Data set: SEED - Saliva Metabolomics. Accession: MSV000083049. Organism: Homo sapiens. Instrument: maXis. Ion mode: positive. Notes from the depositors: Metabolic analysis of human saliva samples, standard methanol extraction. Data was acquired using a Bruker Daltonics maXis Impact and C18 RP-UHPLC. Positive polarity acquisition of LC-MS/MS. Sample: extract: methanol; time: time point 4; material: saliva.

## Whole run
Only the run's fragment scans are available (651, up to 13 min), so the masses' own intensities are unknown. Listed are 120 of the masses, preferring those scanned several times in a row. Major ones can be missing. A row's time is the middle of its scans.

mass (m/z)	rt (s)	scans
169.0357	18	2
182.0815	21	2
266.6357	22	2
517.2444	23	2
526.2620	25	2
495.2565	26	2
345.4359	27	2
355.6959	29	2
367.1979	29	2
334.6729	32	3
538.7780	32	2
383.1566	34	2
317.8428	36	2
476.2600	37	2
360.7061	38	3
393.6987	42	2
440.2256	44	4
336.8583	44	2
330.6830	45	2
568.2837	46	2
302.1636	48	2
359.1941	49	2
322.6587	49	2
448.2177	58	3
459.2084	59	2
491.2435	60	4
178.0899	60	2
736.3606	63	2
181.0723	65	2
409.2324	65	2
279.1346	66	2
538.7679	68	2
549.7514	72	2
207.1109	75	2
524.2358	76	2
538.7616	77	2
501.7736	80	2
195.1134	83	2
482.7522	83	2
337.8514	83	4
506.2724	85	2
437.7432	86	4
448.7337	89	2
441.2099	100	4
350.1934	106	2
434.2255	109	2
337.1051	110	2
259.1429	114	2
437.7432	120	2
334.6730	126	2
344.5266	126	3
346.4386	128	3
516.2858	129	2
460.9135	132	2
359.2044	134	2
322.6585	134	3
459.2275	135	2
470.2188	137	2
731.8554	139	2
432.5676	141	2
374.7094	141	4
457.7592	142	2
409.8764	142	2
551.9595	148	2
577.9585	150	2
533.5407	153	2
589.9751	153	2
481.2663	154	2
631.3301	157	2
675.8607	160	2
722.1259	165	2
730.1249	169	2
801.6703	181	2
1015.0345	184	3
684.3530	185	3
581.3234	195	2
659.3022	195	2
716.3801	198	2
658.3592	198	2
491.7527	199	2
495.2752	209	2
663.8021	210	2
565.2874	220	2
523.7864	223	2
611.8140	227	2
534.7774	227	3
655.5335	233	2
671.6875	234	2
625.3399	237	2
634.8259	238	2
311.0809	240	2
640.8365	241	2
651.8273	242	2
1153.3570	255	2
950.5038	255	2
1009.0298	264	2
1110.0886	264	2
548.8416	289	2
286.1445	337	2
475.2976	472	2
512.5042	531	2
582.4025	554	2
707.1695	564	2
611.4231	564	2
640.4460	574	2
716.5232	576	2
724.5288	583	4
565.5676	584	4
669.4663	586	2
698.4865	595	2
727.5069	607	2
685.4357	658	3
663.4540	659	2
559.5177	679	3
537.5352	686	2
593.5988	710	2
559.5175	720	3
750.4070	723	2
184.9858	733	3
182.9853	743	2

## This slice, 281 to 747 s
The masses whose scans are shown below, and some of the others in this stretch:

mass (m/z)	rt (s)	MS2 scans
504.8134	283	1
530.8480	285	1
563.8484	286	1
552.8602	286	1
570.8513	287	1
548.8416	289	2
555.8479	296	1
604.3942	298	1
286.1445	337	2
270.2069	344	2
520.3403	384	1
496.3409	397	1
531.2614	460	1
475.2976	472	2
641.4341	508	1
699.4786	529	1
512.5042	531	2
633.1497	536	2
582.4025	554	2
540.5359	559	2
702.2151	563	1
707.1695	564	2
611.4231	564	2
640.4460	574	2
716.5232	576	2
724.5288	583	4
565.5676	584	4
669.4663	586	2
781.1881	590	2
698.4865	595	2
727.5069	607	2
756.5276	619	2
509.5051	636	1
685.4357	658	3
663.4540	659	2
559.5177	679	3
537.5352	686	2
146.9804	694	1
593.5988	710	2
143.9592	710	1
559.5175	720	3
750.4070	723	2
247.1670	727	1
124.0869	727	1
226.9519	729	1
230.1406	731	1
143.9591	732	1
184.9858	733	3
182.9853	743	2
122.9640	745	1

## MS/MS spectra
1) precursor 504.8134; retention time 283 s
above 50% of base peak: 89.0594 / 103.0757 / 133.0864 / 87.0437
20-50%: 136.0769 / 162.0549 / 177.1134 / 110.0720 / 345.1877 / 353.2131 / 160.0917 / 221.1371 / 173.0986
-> Small ions: 133.0864 C6H13O3+, 103.0757 C5H11O2+, 89.0594 C4H9O2+, 87.0437 C4H7O2+. No formula scored well. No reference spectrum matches.

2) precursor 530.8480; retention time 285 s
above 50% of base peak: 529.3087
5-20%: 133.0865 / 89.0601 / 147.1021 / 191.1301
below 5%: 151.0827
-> Small ions: 147.1021 C7H15O3+, 133.0865 C6H13O3+, 89.0601 C4H9O2+. No formula scored well. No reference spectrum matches.

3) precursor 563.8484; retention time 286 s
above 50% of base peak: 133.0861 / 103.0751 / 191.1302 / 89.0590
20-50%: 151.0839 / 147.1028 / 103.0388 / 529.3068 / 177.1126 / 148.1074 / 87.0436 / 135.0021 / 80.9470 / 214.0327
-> Small ions: 148.1074 C5H14N3O2+, 103.0388 C4H7O3+, 89.0590 C4H9O2+, 87.0436 C4H7O2+. No formula scored well. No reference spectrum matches.

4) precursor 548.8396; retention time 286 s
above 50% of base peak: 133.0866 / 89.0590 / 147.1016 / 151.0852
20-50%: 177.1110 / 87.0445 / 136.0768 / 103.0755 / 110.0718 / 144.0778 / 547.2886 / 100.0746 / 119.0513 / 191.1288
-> Small ions: 133.0866 C6H13O3+, 89.0590 C4H9O2+, 87.0445 C4H7O2+. No formula scored well. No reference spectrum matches.

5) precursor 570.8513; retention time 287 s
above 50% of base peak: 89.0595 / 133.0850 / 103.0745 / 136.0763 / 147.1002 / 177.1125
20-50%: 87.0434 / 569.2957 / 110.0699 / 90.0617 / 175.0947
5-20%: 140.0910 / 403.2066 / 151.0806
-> Small ions: 136.0763 C8H10NO+, 89.0595 C4H9O2+, 87.0434 C4H7O2+. No formula scored well. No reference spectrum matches.

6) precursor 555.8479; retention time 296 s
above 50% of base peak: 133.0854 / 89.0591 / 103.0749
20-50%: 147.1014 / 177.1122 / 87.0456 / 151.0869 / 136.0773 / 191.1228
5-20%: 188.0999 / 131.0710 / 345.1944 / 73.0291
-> Small ions: 131.0710 C6H11O3+, 89.0591 C4H9O2+, 73.0291 C3H5O2+. No formula scored well. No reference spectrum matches.

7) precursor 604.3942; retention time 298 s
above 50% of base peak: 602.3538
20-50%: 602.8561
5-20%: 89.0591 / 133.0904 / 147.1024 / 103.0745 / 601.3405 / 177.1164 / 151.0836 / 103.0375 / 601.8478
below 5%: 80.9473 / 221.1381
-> Small ions: 147.1024 C7H15O3+, 89.0591 C4H9O2+. No formula scored well. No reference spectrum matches.

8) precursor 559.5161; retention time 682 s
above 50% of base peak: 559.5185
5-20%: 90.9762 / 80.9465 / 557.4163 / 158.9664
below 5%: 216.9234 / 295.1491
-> The ion is C34H68N2NaO2+. This ion alone may not settle the call.

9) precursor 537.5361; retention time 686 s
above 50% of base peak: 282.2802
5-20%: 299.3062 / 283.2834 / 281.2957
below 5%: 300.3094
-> [M+H]+ of C34H68N2O2; a weak lead is N-[2-(hexadecanoylamino)ethyl]hexadecanamide, CCCCCCCCCCCCCCCC(=O)NCCNC(=O)CCCCCCCCCCCCCCC or something close to it. (p = 0.68).
Fragment ions: 299.3062: C18H39N2O+ | 282.2802: C18H36NO+ | 281.2957: C18H37N2+

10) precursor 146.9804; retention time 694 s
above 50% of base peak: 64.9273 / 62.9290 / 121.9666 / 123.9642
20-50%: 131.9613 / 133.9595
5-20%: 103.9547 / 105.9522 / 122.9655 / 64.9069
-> Reads as inorganic or metal-containing ion. (p = 0.80)

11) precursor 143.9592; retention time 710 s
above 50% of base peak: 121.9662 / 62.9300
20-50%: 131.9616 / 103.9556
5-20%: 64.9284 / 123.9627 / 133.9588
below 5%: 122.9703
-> Reads as inorganic or metal-containing ion. (p = 0.80)

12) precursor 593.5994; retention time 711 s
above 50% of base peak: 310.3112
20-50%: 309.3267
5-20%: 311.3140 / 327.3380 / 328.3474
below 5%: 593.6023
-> [M+H]+ of C38H76N2O2; probably CCCCCCCCCCCCCCCCCC(=O)NCCNC(=O)CCCCCCCCCCCCCCCCC or a near isomer. (p = 0.75). Likely class: Fatty Acyls.
Fragment ions: 593.6023: C38H77N2O2+ (precursor) | 327.3380: C20H43N2O+ | 310.3112: C20H40NO+ | 309.3267: C20H41N2+

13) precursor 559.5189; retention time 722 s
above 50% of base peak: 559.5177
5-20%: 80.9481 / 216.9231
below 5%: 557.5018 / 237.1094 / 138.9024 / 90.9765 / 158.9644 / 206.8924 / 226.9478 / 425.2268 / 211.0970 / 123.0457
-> The ion is C34H68N2NaO2+. This ion alone may not settle the call.

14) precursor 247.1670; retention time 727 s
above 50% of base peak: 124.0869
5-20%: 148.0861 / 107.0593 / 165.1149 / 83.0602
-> Best ion formula, uncertain: C12H19N6+. (p = 0.74).
Fragment ions: 148.0861: C8H10N3+ (loss of C4H9N3) | 124.0869: C6H10N3+ | 107.0593: C6H7N2+ | 83.0602: C4H7N2+

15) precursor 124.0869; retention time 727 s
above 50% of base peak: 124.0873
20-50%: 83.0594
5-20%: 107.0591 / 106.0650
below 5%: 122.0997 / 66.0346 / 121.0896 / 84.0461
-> The ion is C6H10N3+.

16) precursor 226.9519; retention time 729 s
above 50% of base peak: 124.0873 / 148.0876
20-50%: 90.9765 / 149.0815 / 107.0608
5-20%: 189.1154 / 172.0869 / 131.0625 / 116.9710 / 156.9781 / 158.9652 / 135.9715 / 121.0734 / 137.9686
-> Reads as salt cluster ion. A better scan would help confirm this. (p = 0.78)

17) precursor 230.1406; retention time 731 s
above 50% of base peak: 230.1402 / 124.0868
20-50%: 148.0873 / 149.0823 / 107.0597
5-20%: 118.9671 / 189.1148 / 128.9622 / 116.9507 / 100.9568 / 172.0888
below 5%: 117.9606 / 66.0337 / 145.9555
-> Best ion formula, uncertain: C12H16N5+. A better scan would help confirm this. (p = 0.81).
Fragment ions: 230.1402: C12H16N5+ (precursor) | 149.0823: C7H9N4+ (loss of C5H7N) | 148.0873: C8H10N3+ (loss of C4H6N2) | 124.0868: C6H10N3+ | 107.0597: C6H7N2+ | 66.0337: C4H4N+

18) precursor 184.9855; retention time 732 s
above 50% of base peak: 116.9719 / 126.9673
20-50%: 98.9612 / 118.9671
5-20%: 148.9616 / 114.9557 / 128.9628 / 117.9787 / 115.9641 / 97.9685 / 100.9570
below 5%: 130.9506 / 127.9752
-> Reads as inorganic or metal-containing ion. (p = 0.80)

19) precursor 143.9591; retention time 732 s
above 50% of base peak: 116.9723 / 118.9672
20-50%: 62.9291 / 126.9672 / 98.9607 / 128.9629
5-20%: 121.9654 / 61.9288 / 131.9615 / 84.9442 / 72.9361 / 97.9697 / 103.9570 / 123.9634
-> Reads as inorganic or metal-containing ion. (p = 0.80)

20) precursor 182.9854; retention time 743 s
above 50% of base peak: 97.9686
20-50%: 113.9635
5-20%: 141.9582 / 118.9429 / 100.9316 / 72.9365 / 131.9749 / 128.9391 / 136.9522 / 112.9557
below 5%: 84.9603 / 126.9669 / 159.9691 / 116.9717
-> Reads as inorganic or metal-containing ion. (p = 0.80)

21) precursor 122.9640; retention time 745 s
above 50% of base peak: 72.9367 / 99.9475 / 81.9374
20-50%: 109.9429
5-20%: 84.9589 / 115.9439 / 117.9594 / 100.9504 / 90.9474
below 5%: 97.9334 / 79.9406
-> Reads as inorganic or metal-containing ion. (p = 0.80)

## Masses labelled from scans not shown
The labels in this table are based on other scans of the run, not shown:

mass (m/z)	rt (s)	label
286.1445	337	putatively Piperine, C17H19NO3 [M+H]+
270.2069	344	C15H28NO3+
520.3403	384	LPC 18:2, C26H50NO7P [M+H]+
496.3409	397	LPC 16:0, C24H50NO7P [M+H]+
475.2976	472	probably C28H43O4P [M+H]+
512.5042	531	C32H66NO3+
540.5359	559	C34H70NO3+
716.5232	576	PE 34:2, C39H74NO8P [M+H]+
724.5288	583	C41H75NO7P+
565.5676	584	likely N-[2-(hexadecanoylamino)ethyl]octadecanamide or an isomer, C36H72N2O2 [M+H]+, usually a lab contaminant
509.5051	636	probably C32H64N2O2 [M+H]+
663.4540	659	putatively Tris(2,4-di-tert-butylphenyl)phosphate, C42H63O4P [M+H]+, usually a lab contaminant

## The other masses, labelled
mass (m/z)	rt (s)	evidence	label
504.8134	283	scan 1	not assigned
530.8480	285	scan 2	not assigned
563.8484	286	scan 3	not assigned
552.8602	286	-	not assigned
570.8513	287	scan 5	not assigned
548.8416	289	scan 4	not assigned
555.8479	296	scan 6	not assigned
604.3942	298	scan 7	not assigned
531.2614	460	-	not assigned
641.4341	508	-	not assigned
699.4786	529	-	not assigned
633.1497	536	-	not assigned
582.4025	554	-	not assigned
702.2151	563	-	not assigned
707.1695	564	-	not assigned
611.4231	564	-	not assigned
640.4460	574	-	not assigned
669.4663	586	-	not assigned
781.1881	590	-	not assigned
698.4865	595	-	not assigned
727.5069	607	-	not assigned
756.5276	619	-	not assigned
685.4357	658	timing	probably [M+Na]+ of the molecule that gives 663.4540 (putatively Tris(2,4-di-tert-butylphenyl)phosphate), usually a lab contaminant
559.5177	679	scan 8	probably C34H68N2NaO2+
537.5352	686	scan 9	tentatively N-[2-(hexadecanoylamino)ethyl]hexadecanamide or an isomer, C34H68N2O2 [M+H]+, usually a lab contaminant
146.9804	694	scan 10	probably an inorganic or metal-containing ion
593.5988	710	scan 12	likely CCCCCCCCCCCCCCCCCC(=O)NCCNC(=O)CCCCCCCCCCCCCCCCC or an isomer, C38H76N2O2 [M+H]+, usually a lab contaminant
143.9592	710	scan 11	probably an inorganic or metal-containing ion
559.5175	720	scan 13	probably C34H68N2NaO2+
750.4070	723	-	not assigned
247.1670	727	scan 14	tentatively C12H19N6+
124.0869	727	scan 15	probably C6H10N3+
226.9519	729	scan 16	probably a salt cluster ion
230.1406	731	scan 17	tentatively C12H16N5+
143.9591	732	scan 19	probably an inorganic or metal-containing ion
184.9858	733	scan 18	probably an inorganic or metal-containing ion
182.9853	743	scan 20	probably an inorganic or metal-containing ion
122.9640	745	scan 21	probably an inorganic or metal-containing ion

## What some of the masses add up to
- At 659 s, 2 masses probably come from one molecule, putatively Tris(2,4-di-tert-butylphenyl)phosphate (C42H63O4P), usually a lab contaminant: 663.4540 [M+H]+ and 685.4357 [M+Na]+.